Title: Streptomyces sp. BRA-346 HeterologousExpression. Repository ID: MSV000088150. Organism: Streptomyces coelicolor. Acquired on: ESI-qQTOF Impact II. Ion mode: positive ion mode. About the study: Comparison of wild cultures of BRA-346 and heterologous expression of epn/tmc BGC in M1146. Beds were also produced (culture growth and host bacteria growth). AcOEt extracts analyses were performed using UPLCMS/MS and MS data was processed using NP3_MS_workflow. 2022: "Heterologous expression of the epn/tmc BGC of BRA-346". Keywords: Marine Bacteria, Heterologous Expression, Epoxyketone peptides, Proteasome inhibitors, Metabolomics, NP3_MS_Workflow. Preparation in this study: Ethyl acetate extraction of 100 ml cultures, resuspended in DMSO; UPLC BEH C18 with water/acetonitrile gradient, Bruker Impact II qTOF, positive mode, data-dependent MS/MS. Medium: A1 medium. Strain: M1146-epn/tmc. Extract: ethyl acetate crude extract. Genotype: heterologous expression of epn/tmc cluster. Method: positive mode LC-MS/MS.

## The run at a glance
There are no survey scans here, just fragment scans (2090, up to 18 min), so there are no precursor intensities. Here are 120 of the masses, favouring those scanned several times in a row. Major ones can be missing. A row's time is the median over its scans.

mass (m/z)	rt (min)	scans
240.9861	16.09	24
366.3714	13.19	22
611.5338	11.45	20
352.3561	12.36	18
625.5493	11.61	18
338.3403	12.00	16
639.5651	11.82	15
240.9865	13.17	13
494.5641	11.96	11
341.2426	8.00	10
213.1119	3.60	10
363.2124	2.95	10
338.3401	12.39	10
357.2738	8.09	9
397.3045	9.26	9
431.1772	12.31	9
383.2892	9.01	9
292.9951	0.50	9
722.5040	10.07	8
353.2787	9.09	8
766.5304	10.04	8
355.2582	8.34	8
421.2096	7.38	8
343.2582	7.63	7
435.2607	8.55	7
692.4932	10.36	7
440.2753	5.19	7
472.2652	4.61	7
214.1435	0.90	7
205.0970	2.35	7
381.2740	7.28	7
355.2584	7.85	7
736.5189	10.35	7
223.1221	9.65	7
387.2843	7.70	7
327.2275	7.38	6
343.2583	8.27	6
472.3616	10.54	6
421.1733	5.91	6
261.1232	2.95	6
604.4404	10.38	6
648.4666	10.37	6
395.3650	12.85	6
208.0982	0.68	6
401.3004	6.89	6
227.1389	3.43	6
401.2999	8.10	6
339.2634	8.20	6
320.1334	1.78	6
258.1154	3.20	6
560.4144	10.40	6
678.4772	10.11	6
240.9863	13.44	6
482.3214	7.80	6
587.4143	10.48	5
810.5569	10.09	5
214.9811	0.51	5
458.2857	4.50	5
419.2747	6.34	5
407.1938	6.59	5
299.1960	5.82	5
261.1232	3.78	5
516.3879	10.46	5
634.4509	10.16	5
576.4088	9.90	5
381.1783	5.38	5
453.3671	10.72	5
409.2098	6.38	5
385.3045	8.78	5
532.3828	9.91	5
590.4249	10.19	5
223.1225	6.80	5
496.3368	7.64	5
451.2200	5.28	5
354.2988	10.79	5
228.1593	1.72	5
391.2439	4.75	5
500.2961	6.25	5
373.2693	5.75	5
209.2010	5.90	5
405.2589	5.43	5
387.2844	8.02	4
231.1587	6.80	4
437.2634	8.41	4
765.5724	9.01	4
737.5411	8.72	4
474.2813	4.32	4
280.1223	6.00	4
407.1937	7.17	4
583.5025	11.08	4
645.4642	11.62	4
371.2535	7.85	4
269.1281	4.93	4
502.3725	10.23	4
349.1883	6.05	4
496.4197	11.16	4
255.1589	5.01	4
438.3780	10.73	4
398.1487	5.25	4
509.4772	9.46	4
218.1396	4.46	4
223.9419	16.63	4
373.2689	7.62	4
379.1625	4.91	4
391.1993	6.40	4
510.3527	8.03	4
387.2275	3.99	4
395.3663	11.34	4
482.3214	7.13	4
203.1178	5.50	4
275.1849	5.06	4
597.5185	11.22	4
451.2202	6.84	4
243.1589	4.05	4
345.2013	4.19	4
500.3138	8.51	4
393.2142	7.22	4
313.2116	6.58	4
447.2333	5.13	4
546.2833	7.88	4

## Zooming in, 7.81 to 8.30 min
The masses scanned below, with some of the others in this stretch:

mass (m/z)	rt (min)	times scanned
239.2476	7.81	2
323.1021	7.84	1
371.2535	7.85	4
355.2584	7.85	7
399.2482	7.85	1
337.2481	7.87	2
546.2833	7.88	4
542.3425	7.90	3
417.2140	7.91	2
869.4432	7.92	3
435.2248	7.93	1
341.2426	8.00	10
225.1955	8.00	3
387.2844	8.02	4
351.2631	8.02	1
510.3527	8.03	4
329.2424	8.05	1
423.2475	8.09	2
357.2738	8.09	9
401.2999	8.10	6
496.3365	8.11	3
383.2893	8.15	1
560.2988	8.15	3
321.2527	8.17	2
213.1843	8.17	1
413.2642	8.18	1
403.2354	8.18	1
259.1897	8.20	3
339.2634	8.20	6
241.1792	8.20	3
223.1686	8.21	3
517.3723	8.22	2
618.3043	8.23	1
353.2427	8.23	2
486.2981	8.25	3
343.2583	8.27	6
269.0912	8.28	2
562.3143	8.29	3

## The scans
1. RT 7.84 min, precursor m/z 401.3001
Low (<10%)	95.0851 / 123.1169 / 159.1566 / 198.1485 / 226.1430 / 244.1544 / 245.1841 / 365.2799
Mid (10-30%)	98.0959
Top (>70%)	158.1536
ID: Tentative composition C21H41N2O5+. A better scan would help confirm this.
Fragment ions: m/z 98.0959 C6H12N+; m/z 123.1169 C9H15+; m/z 158.1536 C9H20NO+; m/z 226.1430 C12H20NO3+ loss of C9H21NO2; m/z 244.1544 C12H22NO4+ loss of C9H19NO; m/z 245.1841 C12H25N2O3+ loss of C9H16O2; m/z 365.2799 C21H37N2O3+ loss of 2 H2O

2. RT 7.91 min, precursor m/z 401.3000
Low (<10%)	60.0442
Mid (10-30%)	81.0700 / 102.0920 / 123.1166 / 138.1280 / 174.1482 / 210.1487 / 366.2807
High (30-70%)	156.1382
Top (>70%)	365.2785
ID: Tentative composition C21H41N2O5+.
Fragment ions: m/z 60.0442 C2H6NO+; m/z 81.0700 C6H9+; m/z 102.0920 C5H12NO+; m/z 123.1166 C9H15+; m/z 138.1280 C9H16N+; m/z 156.1382 C9H18NO+; m/z 174.1482 C9H20NO2+; m/z 210.1487 C12H20NO2+ loss of C9H21NO3; m/z 365.2785 C21H37N2O3+ loss of 2 H2O

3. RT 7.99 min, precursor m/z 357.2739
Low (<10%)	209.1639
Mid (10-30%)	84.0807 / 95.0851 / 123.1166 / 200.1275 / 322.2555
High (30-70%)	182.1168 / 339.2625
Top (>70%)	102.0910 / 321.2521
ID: C19H37N2O4+; most likely C19H36N2O4 as [M+H]+. No structure assigned.
Fragment ions: m/z 84.0807 C5H10N+; m/z 95.0851 C7H11+; m/z 102.0910 C5H12NO+; m/z 123.1166 C9H15+; m/z 182.1168 C10H16NO2+ loss of C9H21NO2; m/z 200.1275 C10H18NO3+ loss of C9H19NO; m/z 209.1639 C12H21N2O+ loss of C7H16O3; m/z 321.2521 C19H33N2O2+ loss of 2 H2O; m/z 339.2625 C19H35N2O3+ loss of H2O

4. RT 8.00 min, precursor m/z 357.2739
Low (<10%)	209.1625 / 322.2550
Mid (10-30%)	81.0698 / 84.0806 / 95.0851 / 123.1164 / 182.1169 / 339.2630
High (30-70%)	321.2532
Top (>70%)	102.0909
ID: C19H37N2O4+; most likely C19H36N2O4 as [M+H]+. No structure assigned.
Fragment ions: m/z 81.0698 C6H9+; m/z 84.0806 C5H10N+; m/z 95.0851 C7H11+; m/z 102.0909 C5H12NO+; m/z 123.1164 C9H15+; m/z 182.1169 C10H16NO2+ loss of C9H21NO2; m/z 209.1625 C12H21N2O+ loss of C7H16O3; m/z 321.2532 C19H33N2O2+ loss of 2 H2O; m/z 339.2630 C19H35N2O3+ loss of H2O

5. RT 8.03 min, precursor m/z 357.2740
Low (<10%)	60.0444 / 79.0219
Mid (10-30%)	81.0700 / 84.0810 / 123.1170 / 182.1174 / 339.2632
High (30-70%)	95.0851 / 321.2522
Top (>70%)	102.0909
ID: C19H37N2O4+; most likely C19H36N2O4 as [M+H]+. No structure assigned.
Fragment ions: m/z 60.0444 C2H6NO+; m/z 81.0700 C6H9+; m/z 84.0810 C5H10N+; m/z 95.0851 C7H11+; m/z 102.0909 C5H12NO+; m/z 123.1170 C9H15+; m/z 182.1174 C10H16NO2+ loss of C9H21NO2; m/z 321.2522 C19H33N2O2+ loss of 2 H2O; m/z 339.2632 C19H35N2O3+ loss of H2O

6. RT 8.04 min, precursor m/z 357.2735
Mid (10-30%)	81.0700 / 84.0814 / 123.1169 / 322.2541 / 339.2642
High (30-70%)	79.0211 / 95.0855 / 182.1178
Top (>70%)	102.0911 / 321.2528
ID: C19H37N2O4+; most likely C19H36N2O4 as [M+H]+. No structure assigned.
Fragment ions: m/z 81.0700 C6H9+; m/z 84.0814 C5H10N+; m/z 95.0855 C7H11+; m/z 102.0911 C5H12NO+; m/z 123.1169 C9H15+; m/z 182.1178 C10H16NO2+ loss of C9H21NO2; m/z 321.2528 C19H33N2O2+ loss of 2 H2O; m/z 339.2642 C19H35N2O3+ loss of H2O

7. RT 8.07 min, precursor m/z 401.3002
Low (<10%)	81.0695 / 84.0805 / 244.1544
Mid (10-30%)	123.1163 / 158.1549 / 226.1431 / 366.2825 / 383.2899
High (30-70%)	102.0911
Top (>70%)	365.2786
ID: C21H41N2O5+; most likely C21H40N2O5 as [M+H]+. No structure assigned.
Fragment ions: m/z 81.0695 C6H9+; m/z 84.0805 C5H10N+; m/z 102.0911 C5H12NO+; m/z 123.1163 C9H15+; m/z 158.1549 C9H20NO+; m/z 226.1431 C12H20NO3+ loss of C9H21NO2; m/z 244.1544 C12H22NO4+ loss of C9H19NO; m/z 365.2786 C21H37N2O3+ loss of 2 H2O; m/z 383.2899 C21H39N2O4+ loss of H2O

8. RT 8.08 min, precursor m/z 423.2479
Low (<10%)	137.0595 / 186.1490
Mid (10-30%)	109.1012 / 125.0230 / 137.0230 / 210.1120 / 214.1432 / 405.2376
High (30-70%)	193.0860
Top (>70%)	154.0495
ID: Precursor loses H2O to 405.2376. Candidate ion formulas, none certain: C22H35N2O6+, score 0.69. Top candidate: [M+H]+ of C22H34N2O6. Assuming C22H35N2O6+: assigned product ions: 405.2376 C22H33N2O5+, 214.1432 C11H20NO3+, 210.1120 C11H16NO3+, 193.0860 C11H13O3+, 186.1490 C10H20NO2+, 154.0495 C7H8NO3+, 137.0595 C8H9O2+, 137.0230 C7H5O3+, 125.0230 C6H5O3+, 109.1012 C8H13+. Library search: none.

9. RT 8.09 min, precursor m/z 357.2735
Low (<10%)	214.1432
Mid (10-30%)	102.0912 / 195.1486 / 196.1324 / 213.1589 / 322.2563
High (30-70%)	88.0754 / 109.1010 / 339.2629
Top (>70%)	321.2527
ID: C19H37N2O4+; most likely C19H36N2O4 as [M+H]+. No structure assigned.
Fragment ions: m/z 88.0754 C4H10NO+; m/z 102.0912 C5H12NO+; m/z 109.1010 C8H13+; m/z 195.1486 C11H19N2O+ loss of C8H18O3; m/z 196.1324 C11H18NO2+ loss of C8H19NO2; m/z 213.1589 C11H21N2O2+ loss of C8H16O2; m/z 214.1432 C11H20NO3+ loss of C8H17NO; m/z 321.2527 C19H33N2O2+ loss of 2 H2O; m/z 339.2629 C19H35N2O3+ loss of H2O

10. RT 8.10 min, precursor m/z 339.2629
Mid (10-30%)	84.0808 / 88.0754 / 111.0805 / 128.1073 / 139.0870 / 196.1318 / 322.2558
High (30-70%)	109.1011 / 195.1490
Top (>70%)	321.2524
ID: The ion is C19H35N2O3+.
Fragment ions: m/z 84.0808 C5H10N+; m/z 88.0754 C4H10NO+; m/z 109.1011 C8H13+; m/z 111.0805 C7H11O+; m/z 128.1073 C7H14NO+; m/z 139.0870 C7H11N2O+; m/z 195.1490 C11H19N2O+ loss of C8H16O2; m/z 196.1318 C11H18NO2+ loss of C8H17NO; m/z 321.2524 C19H33N2O2+ loss of H2O

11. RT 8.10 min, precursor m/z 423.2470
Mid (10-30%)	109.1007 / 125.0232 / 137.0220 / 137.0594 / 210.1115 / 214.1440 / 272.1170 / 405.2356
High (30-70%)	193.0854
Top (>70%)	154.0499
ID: Precursor loses H2O to 405.2356. Candidate ion formulas, none certain: C22H35N2O6+, score 0.63. Top candidate: [M+H]+ of C22H34N2O6. Assuming C22H35N2O6+: assigned ions: 405.2356 C22H33N2O5+, 214.1440 C11H20NO3+, 210.1115 C11H16NO3+, 193.0854 C11H13O3+, 154.0499 C7H8NO3+, 137.0594 C8H9O2+, 137.0220 C7H5O3+, 125.0232 C6H5O3+, 109.1007 C8H13+. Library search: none.

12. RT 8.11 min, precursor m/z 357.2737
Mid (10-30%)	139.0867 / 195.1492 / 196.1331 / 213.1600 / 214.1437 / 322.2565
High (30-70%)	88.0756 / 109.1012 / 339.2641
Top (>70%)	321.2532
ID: C19H37N2O4+; most likely C19H36N2O4 as [M+H]+. No structure assigned. Class: Carboxylic acids and derivatives.
Fragment ions: m/z 88.0756 C4H10NO+; m/z 109.1012 C8H13+; m/z 139.0867 C7H11N2O+; m/z 195.1492 C11H19N2O+ loss of C8H18O3; m/z 196.1331 C11H18NO2+ loss of C8H19NO2; m/z 213.1600 C11H21N2O2+ loss of C8H16O2; m/z 214.1437 C11H20NO3+ loss of C8H17NO; m/z 321.2532 C19H33N2O2+ loss of 2 H2O; m/z 339.2641 C19H35N2O3+ loss of H2O

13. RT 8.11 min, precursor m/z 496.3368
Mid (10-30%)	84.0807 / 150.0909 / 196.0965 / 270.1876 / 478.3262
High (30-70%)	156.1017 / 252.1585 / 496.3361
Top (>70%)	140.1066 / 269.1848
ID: Precursor loses H2O to 478.3262. Candidate ion formulas, none certain: C26H46N3O6+, score 0.53. Top candidate: [M+H]+ of C26H45N3O6. Assuming C26H46N3O6+: fragments: 478.3262 C26H44N3O5+, 269.1848 C14H25N2O3+, 252.1585 C14H22NO3+, 196.0965 C10H14NO3+, 156.1017 C8H14NO2+, 150.0909 C9H12NO+, 140.1066 C8H14NO+, 84.0807 C5H10N+. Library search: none.

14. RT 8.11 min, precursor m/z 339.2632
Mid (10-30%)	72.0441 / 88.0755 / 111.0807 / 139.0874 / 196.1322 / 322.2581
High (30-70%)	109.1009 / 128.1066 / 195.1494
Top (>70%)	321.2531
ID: The ion is C19H35N2O3+.
Fragment ions: m/z 72.0441 C3H6NO+; m/z 88.0755 C4H10NO+; m/z 109.1009 C8H13+; m/z 111.0807 C7H11O+; m/z 128.1066 C7H14NO+; m/z 139.0874 C7H11N2O+; m/z 195.1494 C11H19N2O+ loss of C8H16O2; m/z 196.1322 C11H18NO2+ loss of C8H17NO; m/z 321.2531 C19H33N2O2+ loss of H2O

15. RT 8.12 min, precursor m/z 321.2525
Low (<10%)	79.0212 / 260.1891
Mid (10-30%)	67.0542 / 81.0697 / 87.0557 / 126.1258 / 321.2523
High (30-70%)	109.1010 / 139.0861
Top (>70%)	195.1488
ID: C19H33N2O2+; most likely C19H32N2O2 as [M+H]+. No structure assigned.
Fragment ions: m/z 67.0542 C5H7+; m/z 81.0697 C6H9+; m/z 87.0557 C3H7N2O+; m/z 109.1010 C8H13+; m/z 139.0861 C7H11N2O+ loss of C12H22O; m/z 195.1488 C11H19N2O+ loss of C8H14O; m/z 321.2523 C19H33N2O2+ (precursor)

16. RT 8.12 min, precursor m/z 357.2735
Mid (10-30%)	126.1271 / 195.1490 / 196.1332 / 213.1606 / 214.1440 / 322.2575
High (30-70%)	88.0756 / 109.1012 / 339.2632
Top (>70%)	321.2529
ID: C19H37N2O4+; most likely C19H36N2O4 as [M+H]+. No structure assigned.
Fragment ions: m/z 88.0756 C4H10NO+; m/z 109.1012 C8H13+; m/z 126.1271 C8H16N+; m/z 195.1490 C11H19N2O+ loss of C8H18O3; m/z 196.1332 C11H18NO2+ loss of C8H19NO2; m/z 213.1606 C11H21N2O2+ loss of C8H16O2; m/z 214.1440 C11H20NO3+ loss of C8H17NO; m/z 321.2529 C19H33N2O2+ loss of 2 H2O; m/z 339.2632 C19H35N2O3+ loss of H2O

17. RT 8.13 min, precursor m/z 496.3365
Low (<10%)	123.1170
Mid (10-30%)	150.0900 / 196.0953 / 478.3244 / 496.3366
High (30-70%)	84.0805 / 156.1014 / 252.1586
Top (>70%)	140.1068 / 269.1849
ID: Precursor loses H2O to 478.3244. Candidate ion formulas, none certain: C26H46N3O6+, score 0.53. Top candidate: [M+H]+ of C26H45N3O6. Assuming C26H46N3O6+: assigned ions: 478.3244 C26H44N3O5+, 269.1849 C14H25N2O3+, 252.1586 C14H22NO3+, 196.0953 C10H14NO3+, 156.1014 C8H14NO2+, 150.0900 C9H12NO+, 140.1068 C8H14NO+, 123.1170 C9H15+, 84.0805 C5H10N+. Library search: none.

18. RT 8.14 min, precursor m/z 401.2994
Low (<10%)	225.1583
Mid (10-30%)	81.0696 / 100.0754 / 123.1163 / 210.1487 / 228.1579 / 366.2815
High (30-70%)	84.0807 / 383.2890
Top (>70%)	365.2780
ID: C21H41N2O5+; most likely C21H40N2O5 as [M+H]+. No structure assigned.
Fragment ions: m/z 81.0696 C6H9+; m/z 84.0807 C5H10N+; m/z 100.0754 C5H10NO+; m/z 123.1163 C9H15+; m/z 210.1487 C12H20NO2+ loss of C9H21NO3; m/z 225.1583 C12H21N2O2+ loss of C9H20O3; m/z 228.1579 C12H22NO3+ loss of C9H19NO2; m/z 365.2780 C21H37N2O3+ loss of 2 H2O; m/z 383.2890 C21H39N2O4+ loss of H2O

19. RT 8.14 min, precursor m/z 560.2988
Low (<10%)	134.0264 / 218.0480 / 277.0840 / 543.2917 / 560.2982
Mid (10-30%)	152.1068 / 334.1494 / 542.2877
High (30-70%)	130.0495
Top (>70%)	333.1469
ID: Precursor loses H2O to 542.2877. Candidate ion formulas, none certain: C27H47NO9P+, score 0.61; C26H46N3O8S+, score 0.20. Top candidate: [M+H]+ of C27H46NO9P. Assuming C27H47NO9P+: assigned ions: 542.2877 C27H45NO8P+, 333.1469 C15H26O6P+, 152.1068 C9H14NO+, 130.0495 C5H8NO3+. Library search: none.

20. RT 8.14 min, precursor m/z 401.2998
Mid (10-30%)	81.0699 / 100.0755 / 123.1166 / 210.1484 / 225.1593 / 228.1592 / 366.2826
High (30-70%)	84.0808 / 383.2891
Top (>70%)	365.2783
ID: C21H41N2O5+; most likely C21H40N2O5 as [M+H]+. No structure assigned.
Fragment ions: m/z 81.0699 C6H9+; m/z 84.0808 C5H10N+; m/z 100.0755 C5H10NO+; m/z 123.1166 C9H15+; m/z 210.1484 C12H20NO2+ loss of C9H21NO3; m/z 225.1593 C12H21N2O2+ loss of C9H20O3; m/z 228.1592 C12H22NO3+ loss of C9H19NO2; m/z 365.2783 C21H37N2O3+ loss of 2 H2O; m/z 383.2891 C21H39N2O4+ loss of H2O

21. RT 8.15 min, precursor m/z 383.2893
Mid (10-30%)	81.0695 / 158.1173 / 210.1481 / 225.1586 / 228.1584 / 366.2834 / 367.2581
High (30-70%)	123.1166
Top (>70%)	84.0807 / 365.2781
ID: Comes out with scan 7, and together they fit one molecule, C21H40N2O5, as [M+H]+ there and [M+H-H2O]+ here. So this ion is probably C21H39N2O4+.
Fragment ions: m/z 81.0695 C6H9+; m/z 84.0807 C5H10N+; m/z 123.1166 C9H15+; m/z 158.1173 C8H16NO2+; m/z 210.1481 C12H20NO2+ loss of C9H19NO2; m/z 225.1586 C12H21N2O2+ loss of C9H18O2; m/z 228.1584 C12H22NO3+ loss of C9H17NO; m/z 365.2781 C21H37N2O3+ loss of H2O; m/z 367.2581 C20H35N2O4+ loss of CH4

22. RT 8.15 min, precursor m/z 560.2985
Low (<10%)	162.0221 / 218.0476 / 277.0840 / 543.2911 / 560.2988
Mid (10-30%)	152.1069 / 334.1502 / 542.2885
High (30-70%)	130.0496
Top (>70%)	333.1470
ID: Precursor loses H2O to 542.2885. Candidate ion formulas, none certain: C27H47NO9P+, score 0.72; C26H46N3O8S+, score 0.23. Top candidate: [M+H]+ of C27H46NO9P. Assuming C27H47NO9P+: fragments: 542.2885 C27H45NO8P+, 333.1470 C15H26O6P+, 152.1069 C9H14NO+, 130.0496 C5H8NO3+. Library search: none.

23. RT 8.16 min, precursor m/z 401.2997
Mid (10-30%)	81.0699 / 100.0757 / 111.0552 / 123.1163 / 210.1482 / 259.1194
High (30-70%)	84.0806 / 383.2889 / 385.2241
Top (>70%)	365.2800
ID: C21H41N2O5+; most likely C21H40N2O5 as [M+H]+. No structure assigned.
Fragment ions: m/z 81.0699 C6H9+; m/z 84.0806 C5H10N+; m/z 100.0757 C5H10NO+; m/z 111.0552 C5H7N2O+; m/z 123.1163 C9H15+; m/z 210.1482 C12H20NO2+ loss of C9H21NO3; m/z 365.2800 C21H37N2O3+ loss of 2 H2O; m/z 383.2889 C21H39N2O4+ loss of H2O

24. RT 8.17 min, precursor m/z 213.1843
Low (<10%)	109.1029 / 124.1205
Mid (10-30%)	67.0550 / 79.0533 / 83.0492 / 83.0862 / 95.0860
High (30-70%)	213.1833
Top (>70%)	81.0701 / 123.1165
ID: The ion is C13H25O2+.
Fragment ions: m/z 67.0550 C5H7+ loss of C8H18O2; m/z 79.0533 C6H7+; m/z 81.0701 C6H9+ loss of C7H16O2; m/z 83.0492 C5H7O+ loss of C8H18O; m/z 83.0862 C6H11+ loss of C7H14O2; m/z 95.0860 C7H11+ loss of C6H14O2; m/z 123.1165 C9H15+ loss of C4H10O2; m/z 213.1833 C13H25O2+ (precursor)

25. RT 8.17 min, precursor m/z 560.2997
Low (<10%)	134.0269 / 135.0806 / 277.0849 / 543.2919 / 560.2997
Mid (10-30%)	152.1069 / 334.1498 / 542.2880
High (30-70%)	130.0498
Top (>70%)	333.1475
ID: Precursor loses H2O to 542.2880. Candidate ion formulas, none certain: C27H47NO9P+, score 0.59; C26H46N3O8S+, score 0.21. Top candidate: [M+H]+ of C27H46NO9P. Assuming C27H47NO9P+: assigned product ions: 542.2880 C27H45NO8P+, 333.1475 C15H26O6P+, 152.1069 C9H14NO+, 135.0806 C9H11O+, 130.0498 C5H8NO3+. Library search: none.

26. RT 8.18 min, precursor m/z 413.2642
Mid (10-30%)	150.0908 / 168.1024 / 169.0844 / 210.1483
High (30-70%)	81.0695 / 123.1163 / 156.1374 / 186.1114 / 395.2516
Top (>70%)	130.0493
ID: C21H37N2O6+; most likely C21H36N2O6 as [M+H]+. No structure assigned. Class: Carboxylic acids and derivatives.
Fragment ions: m/z 81.0695 C6H9+; m/z 123.1163 C9H15+; m/z 130.0493 C5H8NO3+; m/z 150.0908 C9H12NO+; m/z 156.1374 C9H18NO+; m/z 168.1024 C9H14NO2+; m/z 169.0844 C9H13O3+; m/z 186.1114 C9H16NO3+; m/z 210.1483 C12H20NO2+; m/z 395.2516 C21H35N2O5+ loss of H2O
Structure candidates for C21H36N2O6 [M+H]+, most likely first: Epopromycin A, C=C(C)CC(NC(=O)C(CO)NC(=O)CCCCCC(C)C)C(=O)C1(CO)CO1, p=38%; other, p=62%

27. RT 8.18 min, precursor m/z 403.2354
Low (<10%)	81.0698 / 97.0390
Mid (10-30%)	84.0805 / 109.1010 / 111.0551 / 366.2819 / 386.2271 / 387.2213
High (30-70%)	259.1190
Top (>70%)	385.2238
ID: Precursor loses H2O to 385.2238. Small ions: 109.1010 C8H13+, 84.0805 C5H10N+, 81.0698 C6H9+. Commonly read as 84.0805 (lysine or pipecolate immonium), though other structures fit. Candidate ion formulas, none certain: C21H31N4O4+, score 0.08. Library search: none.

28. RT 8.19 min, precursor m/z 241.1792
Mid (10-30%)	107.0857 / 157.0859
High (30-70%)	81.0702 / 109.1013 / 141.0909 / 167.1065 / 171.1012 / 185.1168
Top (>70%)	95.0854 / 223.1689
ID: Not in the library, but it fragments like Cashmeran (CC1C(C)(C)C2=C(C(=O)CCC2)C1(C)C) offset by +34.0055 = +H2O2. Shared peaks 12, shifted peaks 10. That gives C14H24O3 ([M+H]+). The formula is firmer than the structure.
Fragment ions: m/z 81.0702 C6H9+ loss of C8H16O3; m/z 95.0854 C7H11+ loss of C7H14O3; m/z 107.0857 C8H11+ loss of C6H14O3; m/z 109.1013 C8H13+ loss of C6H12O3; m/z 141.0909 C8H13O2+ loss of C6H12O; m/z 157.0859 C8H13O3+ loss of C6H12; m/z 167.1065 C10H15O2+ loss of C4H10O; m/z 171.1012 C9H15O3+ loss of C5H10; m/z 185.1168 C10H17O3+ loss of C4H8; m/z 223.1689 C14H23O2+ loss of H2O

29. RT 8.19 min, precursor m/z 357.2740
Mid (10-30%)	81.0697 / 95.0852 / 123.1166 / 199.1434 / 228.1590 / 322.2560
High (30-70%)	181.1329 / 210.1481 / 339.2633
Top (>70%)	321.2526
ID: C19H37N2O4+; most likely C19H36N2O4 as [M+H]+. No structure assigned.
Fragment ions: m/z 81.0697 C6H9+; m/z 95.0852 C7H11+; m/z 123.1166 C9H15+; m/z 181.1329 C10H17N2O+ loss of C9H20O3; m/z 199.1434 C10H19N2O2+ loss of C9H18O2; m/z 210.1481 C12H20NO2+ loss of C7H17NO2; m/z 228.1590 C12H22NO3+ loss of C7H15NO; m/z 321.2526 C19H33N2O2+ loss of 2 H2O; m/z 339.2633 C19H35N2O3+ loss of H2O

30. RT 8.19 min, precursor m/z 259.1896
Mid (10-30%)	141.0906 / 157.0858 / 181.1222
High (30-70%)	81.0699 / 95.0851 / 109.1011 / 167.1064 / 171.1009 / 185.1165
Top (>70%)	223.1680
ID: C14H27O4+; most likely C14H26O4 as [M+H]+. No structure assigned.
Fragment ions: m/z 81.0699 C6H9+ loss of C8H18O4; m/z 95.0851 C7H11+ loss of C7H16O4; m/z 109.1011 C8H13+ loss of C6H14O4; m/z 141.0906 C8H13O2+ loss of C6H14O2; m/z 157.0858 C8H13O3+ loss of C6H14O; m/z 171.1009 C9H15O3+ loss of C5H12O; m/z 181.1222 C11H17O2+; m/z 185.1165 C10H17O3+ loss of C4H10O; m/z 223.1680 C14H23O2+ loss of 2 H2O

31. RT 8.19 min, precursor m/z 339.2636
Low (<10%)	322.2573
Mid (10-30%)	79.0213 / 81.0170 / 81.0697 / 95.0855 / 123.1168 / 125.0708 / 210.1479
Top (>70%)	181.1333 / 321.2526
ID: Tentative composition C19H35N2O3+.
Fragment ions: m/z 81.0697 C6H9+; m/z 95.0855 C7H11+; m/z 123.1168 C9H15+; m/z 125.0708 C6H9N2O+; m/z 181.1333 C10H17N2O+ loss of C9H18O2; m/z 210.1479 C12H20NO2+ loss of C7H15NO; m/z 321.2526 C19H33N2O2+ loss of H2O

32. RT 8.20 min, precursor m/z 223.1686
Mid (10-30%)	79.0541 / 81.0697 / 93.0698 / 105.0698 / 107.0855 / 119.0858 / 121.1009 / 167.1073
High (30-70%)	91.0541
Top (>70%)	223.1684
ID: Comes out with scan 28, and the two masses fit one molecule, C14H24O3, as [M+H]+ there and [M+H-H2O]+ here. The ion is then C14H23O2+.
Fragment ions: m/z 79.0541 C6H7+ loss of C8H16O2; m/z 81.0697 C6H9+ loss of C8H14O2; m/z 91.0541 C7H7+ loss of C7H16O2; m/z 93.0698 C7H9+ loss of C7H14O2; m/z 105.0698 C8H9+ loss of C6H14O2; m/z 107.0855 C8H11+ loss of C6H12O2; m/z 119.0858 C9H11+ loss of C5H12O2; m/z 121.1009 C9H13+ loss of C5H10O2; m/z 167.1073 C10H15O2+ loss of C4H8; m/z 223.1684 C14H23O2+ (precursor)

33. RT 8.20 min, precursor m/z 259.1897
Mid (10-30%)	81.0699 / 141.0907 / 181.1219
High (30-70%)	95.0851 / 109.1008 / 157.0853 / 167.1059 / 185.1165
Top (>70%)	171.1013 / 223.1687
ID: C14H27O4+; most likely C14H26O4 as [M+H]+. No structure assigned.
Fragment ions: m/z 81.0699 C6H9+ loss of C8H18O4; m/z 95.0851 C7H11+ loss of C7H16O4; m/z 109.1008 C8H13+ loss of C6H14O4; m/z 141.0907 C8H13O2+ loss of C6H14O2; m/z 157.0853 C8H13O3+ loss of C6H14O; m/z 171.1013 C9H15O3+ loss of C5H12O; m/z 181.1219 C11H17O2+; m/z 185.1165 C10H17O3+ loss of C4H10O; m/z 223.1687 C14H23O2+ loss of 2 H2O

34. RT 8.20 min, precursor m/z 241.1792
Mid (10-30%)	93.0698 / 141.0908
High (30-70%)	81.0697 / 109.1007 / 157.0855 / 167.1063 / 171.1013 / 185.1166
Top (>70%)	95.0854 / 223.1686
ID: Comes out with scan 30, and together they fit one molecule, C14H26O4, as [M+H]+ there and [M+H-H2O]+ here. The ion is then C14H25O3+.
Fragment ions: m/z 81.0697 C6H9+ loss of C8H16O3; m/z 93.0698 C7H9+ loss of C7H16O3; m/z 95.0854 C7H11+ loss of C7H14O3; m/z 109.1007 C8H13+ loss of C6H12O3; m/z 141.0908 C8H13O2+ loss of C6H12O; m/z 157.0855 C8H13O3+ loss of C6H12; m/z 167.1063 C10H15O2+ loss of C4H10O; m/z 171.1013 C9H15O3+ loss of C5H10; m/z 185.1166 C10H17O3+ loss of C4H8; m/z 223.1686 C14H23O2+ loss of H2O

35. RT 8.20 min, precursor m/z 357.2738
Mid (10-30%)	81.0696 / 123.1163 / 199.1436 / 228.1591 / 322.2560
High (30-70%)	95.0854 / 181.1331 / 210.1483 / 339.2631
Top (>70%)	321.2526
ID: C19H37N2O4+; most likely C19H36N2O4 as [M+H]+. No structure assigned. Class: Carboxylic acids and derivatives.
Fragment ions: m/z 81.0696 C6H9+; m/z 95.0854 C7H11+; m/z 123.1163 C9H15+; m/z 181.1331 C10H17N2O+ loss of C9H20O3; m/z 199.1436 C10H19N2O2+ loss of C9H18O2; m/z 210.1483 C12H20NO2+ loss of C7H17NO2; m/z 228.1591 C12H22NO3+ loss of C7H15NO; m/z 321.2526 C19H33N2O2+ loss of 2 H2O; m/z 339.2631 C19H35N2O3+ loss of H2O

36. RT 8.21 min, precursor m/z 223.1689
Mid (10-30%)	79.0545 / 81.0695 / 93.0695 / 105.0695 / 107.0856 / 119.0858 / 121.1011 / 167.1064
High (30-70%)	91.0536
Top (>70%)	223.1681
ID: Appears at about the same time as scan 28, and the two masses fit one molecule, C14H24O3, as [M+H]+ there and [M+H-H2O]+ here. So this ion is probably C14H23O2+.
Fragment ions: m/z 79.0545 C6H7+ loss of C8H16O2; m/z 81.0695 C6H9+ loss of C8H14O2; m/z 91.0536 C7H7+ loss of C7H16O2; m/z 93.0695 C7H9+ loss of C7H14O2; m/z 105.0695 C8H9+ loss of C6H14O2; m/z 107.0856 C8H11+ loss of C6H12O2; m/z 119.0858 C9H11+ loss of C5H12O2; m/z 121.1011 C9H13+ loss of C5H10O2; m/z 167.1064 C10H15O2+ loss of C4H8; m/z 223.1681 C14H23O2+ (precursor)

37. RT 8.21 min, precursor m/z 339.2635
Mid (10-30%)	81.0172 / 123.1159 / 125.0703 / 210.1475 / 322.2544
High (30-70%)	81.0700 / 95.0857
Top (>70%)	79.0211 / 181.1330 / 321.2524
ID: Tentative composition C19H35N2O3+.
Fragment ions: m/z 81.0700 C6H9+; m/z 95.0857 C7H11+; m/z 123.1159 C9H15+; m/z 125.0703 C6H9N2O+; m/z 181.1330 C10H17N2O+ loss of C9H18O2; m/z 210.1475 C12H20NO2+ loss of C7H15NO; m/z 321.2524 C19H33N2O2+ loss of H2O

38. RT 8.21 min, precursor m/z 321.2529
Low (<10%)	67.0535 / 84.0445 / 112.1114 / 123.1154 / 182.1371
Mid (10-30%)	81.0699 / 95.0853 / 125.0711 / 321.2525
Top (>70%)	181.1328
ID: Tentative composition C19H33N2O2+. A better scan would help confirm this.
Fragment ions: m/z 81.0699 C6H9+; m/z 84.0445 C4H6NO+; m/z 95.0853 C7H11+; m/z 123.1154 C9H15+ loss of C10H18N2O2; m/z 125.0711 C6H9N2O+ loss of C13H24O; m/z 181.1328 C10H17N2O+ loss of C9H16O; m/z 321.2525 C19H33N2O2+ (precursor)

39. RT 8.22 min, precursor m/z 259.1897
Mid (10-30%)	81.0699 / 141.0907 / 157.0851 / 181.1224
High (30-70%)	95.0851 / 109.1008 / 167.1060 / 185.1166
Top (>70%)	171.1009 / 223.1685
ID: C14H27O4+; most likely C14H26O4 as [M+H]+. No structure assigned.
Fragment ions: m/z 81.0699 C6H9+ loss of C8H18O4; m/z 95.0851 C7H11+ loss of C7H16O4; m/z 109.1008 C8H13+ loss of C6H14O4; m/z 141.0907 C8H13O2+ loss of C6H14O2; m/z 157.0851 C8H13O3+ loss of C6H14O; m/z 171.1009 C9H15O3+ loss of C5H12O; m/z 181.1224 C11H17O2+; m/z 185.1166 C10H17O3+ loss of C4H10O; m/z 223.1685 C14H23O2+ loss of 2 H2O

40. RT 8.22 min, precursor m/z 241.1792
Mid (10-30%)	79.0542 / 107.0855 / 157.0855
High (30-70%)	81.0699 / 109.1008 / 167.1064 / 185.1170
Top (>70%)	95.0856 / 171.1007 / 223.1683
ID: Elutes with scan 30, and the two masses fit one molecule, C14H26O4, as [M+H]+ there and [M+H-H2O]+ here. That would make the ion C14H25O3+.
Fragment ions: m/z 79.0542 C6H7+ loss of C8H18O3; m/z 81.0699 C6H9+ loss of C8H16O3; m/z 95.0856 C7H11+ loss of C7H14O3; m/z 107.0855 C8H11+ loss of C6H14O3; m/z 109.1008 C8H13+ loss of C6H12O3; m/z 157.0855 C8H13O3+ loss of C6H12; m/z 167.1064 C10H15O2+ loss of C4H10O; m/z 171.1007 C9H15O3+ loss of C5H10; m/z 185.1170 C10H17O3+ loss of C4H8; m/z 223.1683 C14H23O2+ loss of H2O

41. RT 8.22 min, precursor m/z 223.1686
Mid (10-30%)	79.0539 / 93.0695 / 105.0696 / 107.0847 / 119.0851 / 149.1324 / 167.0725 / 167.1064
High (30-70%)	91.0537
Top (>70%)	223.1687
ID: Comes out with scan 28, and together they fit one molecule, C14H24O3, as [M+H]+ there and [M+H-H2O]+ here. That would make the ion C14H23O2+.
Fragment ions: m/z 79.0539 C6H7+ loss of C8H16O2; m/z 91.0537 C7H7+ loss of C7H16O2; m/z 93.0695 C7H9+ loss of C7H14O2; m/z 105.0696 C8H9+ loss of C6H14O2; m/z 107.0847 C8H11+ loss of C6H12O2; m/z 119.0851 C9H11+ loss of C5H12O2; m/z 149.1324 C11H17+ loss of C3H6O2; m/z 167.1064 C10H15O2+ loss of C4H8; m/z 223.1687 C14H23O2+ (precursor)

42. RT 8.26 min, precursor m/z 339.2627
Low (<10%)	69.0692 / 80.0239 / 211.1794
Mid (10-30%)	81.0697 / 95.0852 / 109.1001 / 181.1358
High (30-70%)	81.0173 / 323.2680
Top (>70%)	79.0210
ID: Tentative composition C19H35N2O3+. May be an in-source fragment. Much of the strong signal is not assigned to this ion.

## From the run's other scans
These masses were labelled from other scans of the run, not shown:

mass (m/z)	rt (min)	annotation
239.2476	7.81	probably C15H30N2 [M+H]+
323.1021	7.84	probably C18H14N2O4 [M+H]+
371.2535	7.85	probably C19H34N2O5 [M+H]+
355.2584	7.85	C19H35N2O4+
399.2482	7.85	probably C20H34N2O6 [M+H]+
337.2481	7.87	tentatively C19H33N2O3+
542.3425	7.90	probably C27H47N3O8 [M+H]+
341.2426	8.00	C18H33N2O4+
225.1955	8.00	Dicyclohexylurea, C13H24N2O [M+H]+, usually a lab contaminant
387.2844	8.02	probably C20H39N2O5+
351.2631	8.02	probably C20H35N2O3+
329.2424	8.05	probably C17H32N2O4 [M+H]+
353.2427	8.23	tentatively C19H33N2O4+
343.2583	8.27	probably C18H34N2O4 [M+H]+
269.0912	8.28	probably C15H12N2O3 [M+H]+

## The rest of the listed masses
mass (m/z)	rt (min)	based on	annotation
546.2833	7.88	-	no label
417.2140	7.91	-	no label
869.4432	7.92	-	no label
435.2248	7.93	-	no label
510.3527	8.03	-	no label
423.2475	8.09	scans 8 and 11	no label
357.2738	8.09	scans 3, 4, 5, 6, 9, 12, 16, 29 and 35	probably C19H36N2O4 [M+H]+
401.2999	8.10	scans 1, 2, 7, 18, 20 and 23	probably C21H40N2O5 [M+H]+
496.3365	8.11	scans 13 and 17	no label
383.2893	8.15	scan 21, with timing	probably [M+H-H2O]+ of the molecule that gives 401.2999 (C21H40N2O5)
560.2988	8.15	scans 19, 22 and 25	no label
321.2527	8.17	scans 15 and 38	probably C19H32N2O2 [M+H]+
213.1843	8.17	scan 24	C13H25O2+
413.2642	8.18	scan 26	probably C21H36N2O6 [M+H]+
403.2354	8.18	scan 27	no label
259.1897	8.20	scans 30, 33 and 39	probably C14H26O4 [M+H]+
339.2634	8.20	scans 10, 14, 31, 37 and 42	C19H35N2O3+
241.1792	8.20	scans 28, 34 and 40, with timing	probably [M+H-H2O]+ of the molecule that gives 259.1897 (C14H26O4)
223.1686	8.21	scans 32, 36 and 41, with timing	probably [M+H-2H2O]+ of the molecule that gives 259.1897 (C14H26O4)
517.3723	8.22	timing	probably [2M+H]+ of the molecule that gives 259.1897 (C14H26O4)
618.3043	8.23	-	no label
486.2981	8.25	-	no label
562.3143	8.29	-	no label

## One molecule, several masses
- At 8.10 min, 2 masses probably come from one molecule, C21H40N2O5: 401.2999 [M+H]+ and 383.2893 [M+H-H2O]+.
- At 8.20 min, 4 masses probably come from one molecule, C14H26O4: 259.1897 [M+H]+, 241.1792 [M+H-H2O]+, 223.1686 [M+H-2H2O]+ and 517.3723 [2M+H]+.